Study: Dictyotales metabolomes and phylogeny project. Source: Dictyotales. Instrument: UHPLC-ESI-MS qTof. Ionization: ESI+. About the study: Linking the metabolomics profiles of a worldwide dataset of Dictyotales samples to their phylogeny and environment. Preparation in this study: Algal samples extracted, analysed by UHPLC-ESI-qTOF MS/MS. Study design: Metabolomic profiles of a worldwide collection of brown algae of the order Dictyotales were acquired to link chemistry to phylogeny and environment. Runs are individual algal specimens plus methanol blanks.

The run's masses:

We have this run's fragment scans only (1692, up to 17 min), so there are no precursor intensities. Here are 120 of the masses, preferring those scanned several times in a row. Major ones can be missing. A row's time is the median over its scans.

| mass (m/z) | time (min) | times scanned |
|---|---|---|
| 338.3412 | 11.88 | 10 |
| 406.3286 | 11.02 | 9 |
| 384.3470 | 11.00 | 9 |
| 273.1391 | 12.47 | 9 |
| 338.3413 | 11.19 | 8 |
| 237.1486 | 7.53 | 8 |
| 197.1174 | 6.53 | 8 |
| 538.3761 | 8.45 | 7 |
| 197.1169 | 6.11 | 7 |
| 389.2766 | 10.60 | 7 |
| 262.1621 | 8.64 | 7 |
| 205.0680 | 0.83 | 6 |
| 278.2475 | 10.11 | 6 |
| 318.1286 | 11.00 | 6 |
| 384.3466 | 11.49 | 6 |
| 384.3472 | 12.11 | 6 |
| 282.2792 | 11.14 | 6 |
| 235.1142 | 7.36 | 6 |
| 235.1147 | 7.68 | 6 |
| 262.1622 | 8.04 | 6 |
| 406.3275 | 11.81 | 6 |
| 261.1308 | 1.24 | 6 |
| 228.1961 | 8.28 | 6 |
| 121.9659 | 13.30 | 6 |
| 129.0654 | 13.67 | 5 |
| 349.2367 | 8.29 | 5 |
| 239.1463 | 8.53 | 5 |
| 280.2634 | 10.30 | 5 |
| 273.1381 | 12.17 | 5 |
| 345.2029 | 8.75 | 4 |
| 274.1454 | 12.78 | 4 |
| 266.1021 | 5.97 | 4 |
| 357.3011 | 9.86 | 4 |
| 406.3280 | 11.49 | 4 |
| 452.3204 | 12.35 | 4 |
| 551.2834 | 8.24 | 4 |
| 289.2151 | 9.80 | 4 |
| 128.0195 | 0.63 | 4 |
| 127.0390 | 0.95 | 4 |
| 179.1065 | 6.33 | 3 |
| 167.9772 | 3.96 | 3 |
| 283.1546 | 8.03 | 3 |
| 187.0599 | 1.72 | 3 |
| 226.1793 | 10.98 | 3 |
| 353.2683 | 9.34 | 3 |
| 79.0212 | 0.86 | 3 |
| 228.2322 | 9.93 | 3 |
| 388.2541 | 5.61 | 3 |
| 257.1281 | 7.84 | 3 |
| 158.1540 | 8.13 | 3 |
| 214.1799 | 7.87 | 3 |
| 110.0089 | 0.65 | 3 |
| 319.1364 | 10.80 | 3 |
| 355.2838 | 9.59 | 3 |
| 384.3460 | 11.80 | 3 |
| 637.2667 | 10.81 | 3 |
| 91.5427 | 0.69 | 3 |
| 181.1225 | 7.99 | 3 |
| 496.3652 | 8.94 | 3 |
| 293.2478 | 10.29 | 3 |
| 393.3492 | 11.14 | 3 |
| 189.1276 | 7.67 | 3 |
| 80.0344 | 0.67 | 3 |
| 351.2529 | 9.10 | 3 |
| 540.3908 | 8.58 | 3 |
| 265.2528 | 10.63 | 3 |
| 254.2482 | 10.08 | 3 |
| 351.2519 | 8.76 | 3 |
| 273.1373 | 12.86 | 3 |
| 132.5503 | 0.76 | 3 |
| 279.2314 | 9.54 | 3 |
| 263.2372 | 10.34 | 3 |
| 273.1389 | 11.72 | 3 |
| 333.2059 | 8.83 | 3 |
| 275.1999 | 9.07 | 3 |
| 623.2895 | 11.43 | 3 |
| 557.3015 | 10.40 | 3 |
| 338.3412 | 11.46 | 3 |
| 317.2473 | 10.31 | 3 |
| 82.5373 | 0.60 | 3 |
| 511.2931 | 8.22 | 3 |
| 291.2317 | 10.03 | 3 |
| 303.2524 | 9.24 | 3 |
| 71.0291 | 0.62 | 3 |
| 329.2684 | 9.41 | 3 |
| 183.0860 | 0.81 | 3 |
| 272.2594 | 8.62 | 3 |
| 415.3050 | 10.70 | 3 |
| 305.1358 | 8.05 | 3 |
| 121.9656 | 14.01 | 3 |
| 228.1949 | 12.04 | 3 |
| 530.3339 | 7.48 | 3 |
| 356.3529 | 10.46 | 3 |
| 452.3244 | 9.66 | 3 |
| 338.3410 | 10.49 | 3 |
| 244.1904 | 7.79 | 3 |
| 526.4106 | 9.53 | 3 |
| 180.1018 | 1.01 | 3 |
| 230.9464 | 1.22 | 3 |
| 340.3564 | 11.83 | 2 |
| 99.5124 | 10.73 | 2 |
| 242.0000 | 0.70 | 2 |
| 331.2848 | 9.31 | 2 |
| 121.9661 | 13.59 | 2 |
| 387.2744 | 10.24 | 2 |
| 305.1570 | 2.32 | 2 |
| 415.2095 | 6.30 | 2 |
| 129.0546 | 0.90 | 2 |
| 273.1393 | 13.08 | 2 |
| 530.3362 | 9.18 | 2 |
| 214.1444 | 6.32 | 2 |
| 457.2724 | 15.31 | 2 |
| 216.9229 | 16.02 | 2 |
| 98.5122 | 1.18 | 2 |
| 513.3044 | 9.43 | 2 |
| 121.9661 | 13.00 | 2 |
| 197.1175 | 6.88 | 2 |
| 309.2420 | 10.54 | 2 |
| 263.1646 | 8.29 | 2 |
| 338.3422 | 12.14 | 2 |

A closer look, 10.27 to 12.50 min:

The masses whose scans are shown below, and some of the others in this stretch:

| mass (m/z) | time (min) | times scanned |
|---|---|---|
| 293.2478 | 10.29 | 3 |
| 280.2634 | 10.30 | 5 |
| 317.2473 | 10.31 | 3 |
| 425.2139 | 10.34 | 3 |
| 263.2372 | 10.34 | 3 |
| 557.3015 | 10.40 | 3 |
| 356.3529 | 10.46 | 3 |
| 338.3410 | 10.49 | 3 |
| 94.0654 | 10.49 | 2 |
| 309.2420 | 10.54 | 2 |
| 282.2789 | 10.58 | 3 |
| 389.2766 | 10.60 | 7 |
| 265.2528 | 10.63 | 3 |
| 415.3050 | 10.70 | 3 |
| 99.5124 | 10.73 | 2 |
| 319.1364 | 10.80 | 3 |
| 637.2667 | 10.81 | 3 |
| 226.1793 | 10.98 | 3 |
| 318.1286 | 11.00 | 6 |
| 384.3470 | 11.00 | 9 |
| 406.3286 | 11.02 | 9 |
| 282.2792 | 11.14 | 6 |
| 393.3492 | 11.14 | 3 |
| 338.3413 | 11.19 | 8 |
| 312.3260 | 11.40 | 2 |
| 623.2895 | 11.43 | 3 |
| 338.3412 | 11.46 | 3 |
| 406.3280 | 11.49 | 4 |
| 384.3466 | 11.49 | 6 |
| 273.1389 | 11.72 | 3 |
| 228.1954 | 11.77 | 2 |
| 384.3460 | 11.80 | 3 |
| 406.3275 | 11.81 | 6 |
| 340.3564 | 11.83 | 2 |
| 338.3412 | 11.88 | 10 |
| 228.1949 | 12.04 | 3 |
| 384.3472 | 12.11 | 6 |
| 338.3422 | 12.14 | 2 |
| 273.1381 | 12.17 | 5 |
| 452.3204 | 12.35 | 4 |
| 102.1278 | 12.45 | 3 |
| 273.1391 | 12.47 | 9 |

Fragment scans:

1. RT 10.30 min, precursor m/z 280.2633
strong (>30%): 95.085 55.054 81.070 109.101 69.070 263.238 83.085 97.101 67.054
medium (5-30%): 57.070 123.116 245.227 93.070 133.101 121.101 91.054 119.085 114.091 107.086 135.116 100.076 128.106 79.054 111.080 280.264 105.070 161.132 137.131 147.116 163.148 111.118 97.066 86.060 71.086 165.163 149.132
A weak lead: FA 18:2 amide, C18H33NO, [M+H]+.
Annotated peaks: 55.054 C4H7+; 57.070 C4H9+; 67.054 C5H7+; 69.070 C5H9+; 71.086 C5H11+; 79.054 C6H7+; 81.070 C6H9+; 83.085 C6H11+; 86.060 C4H8NO+; 91.054 C7H7+; 93.070 C7H9+; 95.085 C7H11+; 97.066 C6H9O+; 97.101 C7H13+; 100.076 C5H10NO+; 105.070 C8H9+; 107.086 C8H11+; 109.101 C8H13+; 111.080 C7H11O+; 111.118 C8H15+; 114.091 C6H12NO+; 119.085 C9H11+; 121.101 C9H13+; 123.116 C9H15+; 128.106 C7H14NO+; 133.101 C10H13+; 135.116 C10H15+; 147.116 C11H15+; 149.132 C11H17+; 163.148 C12H19+; 165.163 C12H21+; 245.227 C18H29+; 263.238 C18H31O+; 280.264 C18H34NO+ precursor

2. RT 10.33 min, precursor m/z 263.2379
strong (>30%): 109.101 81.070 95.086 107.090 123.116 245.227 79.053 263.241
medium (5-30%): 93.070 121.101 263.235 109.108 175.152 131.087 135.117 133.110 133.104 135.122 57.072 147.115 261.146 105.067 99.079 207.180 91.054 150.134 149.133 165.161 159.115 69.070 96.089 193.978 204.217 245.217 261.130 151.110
Appears at about the same time as scan 1, and the two masses fit one molecule, C18H33NO, as [M+H]+ there and [M+H-NH3]+ here. The ion is then C18H31O+.
Annotated peaks: 69.070 C5H9+; 79.053 C6H7+; 81.070 C6H9+; 91.054 C7H7+; 93.070 C7H9+; 95.086 C7H11+; 109.101 C8H13+; 121.101 C9H13+; 135.117 C10H15+; 149.133 C11H17+; 245.227 C18H29+; 263.235 C18H31O+ precursor

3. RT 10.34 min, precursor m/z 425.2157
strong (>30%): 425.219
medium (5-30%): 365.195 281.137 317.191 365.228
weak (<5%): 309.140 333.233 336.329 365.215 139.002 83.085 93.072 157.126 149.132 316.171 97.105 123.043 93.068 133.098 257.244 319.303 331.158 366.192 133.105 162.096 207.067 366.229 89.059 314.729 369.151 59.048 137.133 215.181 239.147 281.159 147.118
Tentative composition C22H33O8+. A better scan would help confirm this.

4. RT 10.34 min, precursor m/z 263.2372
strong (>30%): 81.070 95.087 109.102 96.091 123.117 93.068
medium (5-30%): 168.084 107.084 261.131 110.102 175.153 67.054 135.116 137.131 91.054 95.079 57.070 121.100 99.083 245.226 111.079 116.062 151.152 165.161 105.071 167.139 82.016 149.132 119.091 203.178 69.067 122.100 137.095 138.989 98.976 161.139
Comes out with scan 1, and together they fit one molecule, C18H33NO, as [M+H]+ there and [M+H-NH3]+ here. The ion is then C18H31O+.

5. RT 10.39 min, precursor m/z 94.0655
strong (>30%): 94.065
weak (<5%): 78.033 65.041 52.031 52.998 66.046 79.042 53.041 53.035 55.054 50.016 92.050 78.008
Ion formula C6H8N+; adduct and structure open. A better scan would help confirm this.
Annotated peaks: 50.016 C4H2+•; 55.054 C4H7+; 78.033 C5H4N+; 79.042 C5H5N+•; 94.065 C6H8N+ precursor

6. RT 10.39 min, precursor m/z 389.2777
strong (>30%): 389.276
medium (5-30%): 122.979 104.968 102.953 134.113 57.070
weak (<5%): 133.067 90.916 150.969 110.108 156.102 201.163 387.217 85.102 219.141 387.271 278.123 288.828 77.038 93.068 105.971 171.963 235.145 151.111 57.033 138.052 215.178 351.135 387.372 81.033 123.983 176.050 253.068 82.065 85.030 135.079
By mass alone: 156.102 C8H14NO2+, 85.102 C6H13+, 77.038 C6H5+, 57.070 C4H9+, 57.033 C3H5O+. No confident formula. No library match.

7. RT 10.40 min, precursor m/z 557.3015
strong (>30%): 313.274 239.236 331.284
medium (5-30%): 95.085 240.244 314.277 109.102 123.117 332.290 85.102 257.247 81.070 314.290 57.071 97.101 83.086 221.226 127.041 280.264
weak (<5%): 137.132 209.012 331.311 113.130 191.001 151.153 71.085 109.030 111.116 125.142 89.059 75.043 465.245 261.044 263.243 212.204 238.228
A weak lead: SQMG 16:0, C25H48O11S, [M+H]+. A better scan would help confirm this.
Annotated peaks: 57.071 C4H9+; 81.070 C6H9+; 83.086 C6H11+; 85.102 C6H13+; 95.085 C7H11+; 97.101 C7H13+; 109.102 C8H13+; 123.117 C9H15+; 137.132 C10H17+; 191.001 C6H7O5S+; 209.012 C6H9O6S+; 221.226 C16H29+; 239.236 C16H31O+; 257.247 C16H33O2+; 313.274 C19H37O3+; 331.284 C19H39O4+

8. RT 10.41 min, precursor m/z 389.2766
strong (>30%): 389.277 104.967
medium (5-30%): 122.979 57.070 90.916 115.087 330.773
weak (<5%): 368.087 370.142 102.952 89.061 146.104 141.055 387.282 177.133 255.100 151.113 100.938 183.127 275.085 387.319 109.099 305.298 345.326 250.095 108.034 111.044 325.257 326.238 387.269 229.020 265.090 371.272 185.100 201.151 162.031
By mass alone: 141.055 C7H9O3+, 115.087 C5H11N2O+, 89.061 C4H9O2+, 57.070 C4H9+. No confident formula. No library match.

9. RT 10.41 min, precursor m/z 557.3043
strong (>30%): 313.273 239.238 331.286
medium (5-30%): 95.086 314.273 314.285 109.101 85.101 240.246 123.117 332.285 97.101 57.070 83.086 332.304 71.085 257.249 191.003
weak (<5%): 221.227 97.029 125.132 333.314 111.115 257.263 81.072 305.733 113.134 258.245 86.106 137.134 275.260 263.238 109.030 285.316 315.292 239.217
By mass alone: 123.117 C9H15+, 109.101 C8H13+, 97.101 C7H13+, 95.086 C7H11+, 85.101 C6H13+, 83.086 C6H11+, 71.085 C5H11+, 57.070 C4H9+. Tentative formulas, best first: C27H45N2O10+, score 0.09. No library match.

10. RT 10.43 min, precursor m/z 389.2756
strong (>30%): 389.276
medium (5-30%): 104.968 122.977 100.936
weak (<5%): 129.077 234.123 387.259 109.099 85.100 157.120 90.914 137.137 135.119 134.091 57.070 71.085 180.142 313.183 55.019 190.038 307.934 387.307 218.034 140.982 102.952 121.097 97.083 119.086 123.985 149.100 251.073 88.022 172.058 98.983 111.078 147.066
By mass alone: 121.097 C4H13N2O2+, 119.086 C9H11+, 71.085 C5H11+, 57.070 C4H9+. No confident formula. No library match.

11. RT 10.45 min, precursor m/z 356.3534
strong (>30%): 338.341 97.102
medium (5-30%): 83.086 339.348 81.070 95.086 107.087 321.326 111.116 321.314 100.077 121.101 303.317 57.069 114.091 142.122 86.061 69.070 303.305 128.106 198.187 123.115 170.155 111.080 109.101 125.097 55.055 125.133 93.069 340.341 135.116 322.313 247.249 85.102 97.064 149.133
Tentative composition C22H46NO2+.
Annotated peaks: 55.055 C4H7+; 57.069 C4H9+; 69.070 C5H9+; 81.070 C6H9+; 83.086 C6H11+; 85.102 C6H13+; 86.061 C4H8NO+; 93.069 C7H9+; 95.086 C7H11+; 97.064 C6H9O+; 97.102 C7H13+; 109.101 C8H13+; 111.080 C7H11O+; 111.116 C8H15+; 114.091 C6H12NO+; 121.101 C9H13+; 125.097 C8H13O+; 125.133 C9H17+; 128.106 C7H14NO+; 135.116 C10H15+; 142.122 C8H16NO+; 149.133 C11H17+; 170.155 C10H20NO+; 303.305 C22H39+; 321.314 C22H41O+; 338.341 C22H44NO+

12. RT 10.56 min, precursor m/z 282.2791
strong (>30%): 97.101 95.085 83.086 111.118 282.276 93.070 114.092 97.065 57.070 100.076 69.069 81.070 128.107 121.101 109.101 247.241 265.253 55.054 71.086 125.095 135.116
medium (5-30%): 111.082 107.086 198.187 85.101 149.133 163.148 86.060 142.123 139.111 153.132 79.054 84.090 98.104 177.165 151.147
C18H35NO, seen as [M+H]+: FA 18:1 amide. The chain is known only by its carbons and double bonds.
Annotated peaks: 55.054 C4H7+; 57.070 C4H9+; 69.069 C5H9+; 71.086 C5H11+; 79.054 C6H7+; 81.070 C6H9+; 83.086 C6H11+; 85.101 C6H13+; 86.060 C4H8NO+; 93.070 C7H9+; 95.085 C7H11+; 97.065 C6H9O+; 97.101 C7H13+; 100.076 C5H10NO+; 107.086 C8H11+; 109.101 C8H13+; 114.092 C6H12NO+; 121.101 C9H13+; 125.095 C8H13O+; 128.107 C7H14NO+; 135.116 C10H15+; 139.111 C9H15O+; 142.123 C8H16NO+; 149.133 C11H17+; 247.241 C18H31+; 265.253 C18H33O+

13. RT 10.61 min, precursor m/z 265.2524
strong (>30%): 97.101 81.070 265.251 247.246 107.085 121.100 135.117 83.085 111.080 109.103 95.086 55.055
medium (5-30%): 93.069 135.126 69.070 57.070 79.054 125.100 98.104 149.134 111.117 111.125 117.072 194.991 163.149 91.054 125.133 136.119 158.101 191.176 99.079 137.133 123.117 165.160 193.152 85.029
Elutes with scan 12, and the two masses fit one molecule, C18H35NO, as [M+H]+ there and [M+H-NH3]+ here. So this ion is probably C18H33O+.
Annotated peaks: 55.055 C4H7+; 57.070 C4H9+; 69.070 C5H9+; 79.054 C6H7+; 81.070 C6H9+; 83.085 C6H11+; 91.054 C7H7+; 95.086 C7H11+; 97.101 C7H13+; 107.085 C8H11+; 111.080 C7H11O+; 111.117 C8H15+; 121.100 C9H13+; 123.117 C9H15+; 125.133 C9H17+; 135.117 C10H15+; 137.133 C10H17+; 163.149 C12H19+; 265.251 C18H33O+ precursor

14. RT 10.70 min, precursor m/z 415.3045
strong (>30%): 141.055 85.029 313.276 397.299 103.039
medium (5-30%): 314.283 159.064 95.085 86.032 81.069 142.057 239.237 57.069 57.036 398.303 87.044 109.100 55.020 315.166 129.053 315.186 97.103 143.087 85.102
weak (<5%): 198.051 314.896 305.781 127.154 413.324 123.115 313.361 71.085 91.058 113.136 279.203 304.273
Tentative composition C23H43O6+.
Annotated peaks: 57.069 C4H9+; 71.085 C5H11+; 81.069 C6H9+; 85.029 C4H5O2+; 85.102 C6H13+; 87.044 C4H7O2+; 95.085 C7H11+; 103.039 C4H7O3+; 109.100 C8H13+; 141.055 C7H9O3+; 159.064 C7H11O4+; 239.237 C16H31O+

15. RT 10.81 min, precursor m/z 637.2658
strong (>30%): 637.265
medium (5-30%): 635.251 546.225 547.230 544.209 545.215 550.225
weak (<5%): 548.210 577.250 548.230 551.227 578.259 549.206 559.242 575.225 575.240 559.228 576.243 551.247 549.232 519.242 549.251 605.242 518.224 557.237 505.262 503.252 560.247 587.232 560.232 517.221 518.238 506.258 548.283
Tentative composition C35H41O11+. The call may need more than this one scan.
Candidates for C35H40O11 [M+H]+, with the chance of each: chloramultilide D, CC=C(C)C(=O)OCC1(O)C2CC2C2(C)C3CC4(O)C5=C(C6=C(C)C(=O)OC6(O)C(O)C5(C)C5CC54)C34OC(=O)C(CO)=C4CC12, p=0.10; not listed, p=0.90
Annotated peaks: 544.209 C32H32O8+•; 545.215 C32H33O8+; 546.225 C32H34O8+•; 575.225 C33H35O9+; 637.265 C35H41O11+ precursor

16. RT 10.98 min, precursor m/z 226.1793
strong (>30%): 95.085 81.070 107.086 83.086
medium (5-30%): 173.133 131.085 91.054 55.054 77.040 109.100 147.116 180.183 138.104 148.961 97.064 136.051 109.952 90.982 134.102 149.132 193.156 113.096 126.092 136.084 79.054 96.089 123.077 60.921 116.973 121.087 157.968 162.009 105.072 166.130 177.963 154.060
Ion formula C13H24NO2+; adduct and structure open.
Annotated peaks: 55.054 C4H7+; 79.054 C6H7+; 81.070 C6H9+; 83.086 C6H11+; 91.054 C7H7+; 95.085 C7H11+; 97.064 C6H9O+; 107.086 C8H11+; 109.100 C8H13+; 113.096 C7H13O+; 131.085 C10H11+; 147.116 C11H15+; 149.132 C11H17+; 173.133 C13H17+

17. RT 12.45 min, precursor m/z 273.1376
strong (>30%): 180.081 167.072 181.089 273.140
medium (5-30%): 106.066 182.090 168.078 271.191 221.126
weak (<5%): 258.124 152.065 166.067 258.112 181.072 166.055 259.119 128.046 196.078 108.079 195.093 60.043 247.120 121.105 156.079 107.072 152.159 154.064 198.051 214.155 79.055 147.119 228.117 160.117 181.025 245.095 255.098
C19H17N2+; most likely C19H16N2 as [M+H]+. No structure assigned. A better scan would help confirm this.
Annotated peaks: 180.081 C13H10N+; 181.089 C13H11N+•; 273.140 C19H17N2+ precursor

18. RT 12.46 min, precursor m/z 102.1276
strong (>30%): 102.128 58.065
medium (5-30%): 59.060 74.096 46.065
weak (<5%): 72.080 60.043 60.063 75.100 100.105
[M+H]+ of C6H15N, probably Triethylamine, CCN(CC)CC.
Candidates for C6H15N [M+H]+, with the chance of each: Triethylamine, CCN(CC)CC, p=0.82; not listed, p=0.18
Annotated peaks: 46.065 C2H8N+; 58.065 C3H8N+; 72.080 C4H10N+; 74.096 C4H12N+; 102.128 C6H16N+ precursor

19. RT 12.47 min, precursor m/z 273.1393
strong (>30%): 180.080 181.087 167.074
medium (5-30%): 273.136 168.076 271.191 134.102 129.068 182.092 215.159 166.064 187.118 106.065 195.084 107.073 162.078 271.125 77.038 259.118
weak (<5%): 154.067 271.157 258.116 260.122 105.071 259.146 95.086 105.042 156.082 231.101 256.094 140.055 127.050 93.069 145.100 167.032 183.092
Tentative composition C19H17N2+. A better scan would help confirm this.

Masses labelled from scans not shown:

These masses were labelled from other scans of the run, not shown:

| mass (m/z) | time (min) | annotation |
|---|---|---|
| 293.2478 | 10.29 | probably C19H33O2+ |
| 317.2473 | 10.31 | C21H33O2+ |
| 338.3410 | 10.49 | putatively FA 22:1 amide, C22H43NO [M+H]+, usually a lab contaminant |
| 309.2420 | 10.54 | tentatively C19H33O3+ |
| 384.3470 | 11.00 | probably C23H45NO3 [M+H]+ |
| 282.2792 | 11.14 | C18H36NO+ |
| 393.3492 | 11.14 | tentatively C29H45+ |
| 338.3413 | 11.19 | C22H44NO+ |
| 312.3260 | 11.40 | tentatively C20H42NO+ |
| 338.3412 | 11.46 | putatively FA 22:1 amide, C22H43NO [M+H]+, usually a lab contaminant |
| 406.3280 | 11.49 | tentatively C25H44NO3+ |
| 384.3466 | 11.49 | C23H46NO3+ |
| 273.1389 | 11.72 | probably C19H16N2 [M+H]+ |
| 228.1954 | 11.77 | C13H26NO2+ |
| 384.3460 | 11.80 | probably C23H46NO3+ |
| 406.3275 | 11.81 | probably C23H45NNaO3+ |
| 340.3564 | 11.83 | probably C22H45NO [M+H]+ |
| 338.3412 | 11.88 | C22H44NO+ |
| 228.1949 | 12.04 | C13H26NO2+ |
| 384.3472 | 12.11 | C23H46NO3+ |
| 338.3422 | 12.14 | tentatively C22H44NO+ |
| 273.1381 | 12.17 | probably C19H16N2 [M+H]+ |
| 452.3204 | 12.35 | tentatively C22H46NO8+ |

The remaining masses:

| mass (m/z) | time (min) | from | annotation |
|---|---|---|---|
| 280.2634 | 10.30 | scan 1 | tentatively FA 18:2 amide, C18H33NO [M+H]+ |
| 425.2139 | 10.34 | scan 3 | tentatively C22H33O8+ |
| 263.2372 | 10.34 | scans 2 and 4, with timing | probably [M+H-NH3]+ of the molecule that gives 280.2634 (tentatively FA 18:2 amide) |
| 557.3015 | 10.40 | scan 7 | tentatively SQMG 16:0, C25H48O11S [M+H]+ |
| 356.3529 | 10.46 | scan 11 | tentatively C22H46NO2+ |
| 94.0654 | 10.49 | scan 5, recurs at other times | probably C6H8N+ (perhaps background, or a peak's tail) |
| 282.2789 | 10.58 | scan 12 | putatively FA 18:1 amide, C18H35NO [M+H]+, usually a lab contaminant |
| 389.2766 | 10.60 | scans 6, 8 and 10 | unassigned |
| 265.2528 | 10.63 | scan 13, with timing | probably [M+H-NH3]+ of the molecule that gives 282.2789 (putatively FA 18:1 amide), usually a lab contaminant |
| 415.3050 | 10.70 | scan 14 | tentatively C23H43O6+ |
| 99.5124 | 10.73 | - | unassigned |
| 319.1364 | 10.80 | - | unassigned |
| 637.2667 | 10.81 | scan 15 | tentatively C35H41O11+ |
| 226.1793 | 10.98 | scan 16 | C13H24NO2+ |
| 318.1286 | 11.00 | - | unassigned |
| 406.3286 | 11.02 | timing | probably [M+Na]+ of the molecule that gives 384.3470 (C23H45NO3) |
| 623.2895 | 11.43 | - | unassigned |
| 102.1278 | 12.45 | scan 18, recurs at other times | likely Triethylamine, C6H15N [M+H]+, usually a lab contaminant (perhaps background, or a peak's tail) |
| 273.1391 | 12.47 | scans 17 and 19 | probably C19H16N2 [M+H]+ |

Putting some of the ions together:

- At 10.30 min, 2 masses probably come from one molecule, tentatively FA 18:2 amide (C18H33NO): 280.2634 [M+H]+ and 263.2372 [M+H-NH3]+.
- At 10.58 min, 2 masses probably come from one molecule, putatively FA 18:1 amide (C18H35NO), usually a lab contaminant: 282.2789 [M+H]+ and 265.2528 [M+H-NH3]+.
- At 11.00 min, 2 masses probably come from one molecule, C23H45NO3: 384.3470 [M+H]+ and 406.3286 [M+Na]+.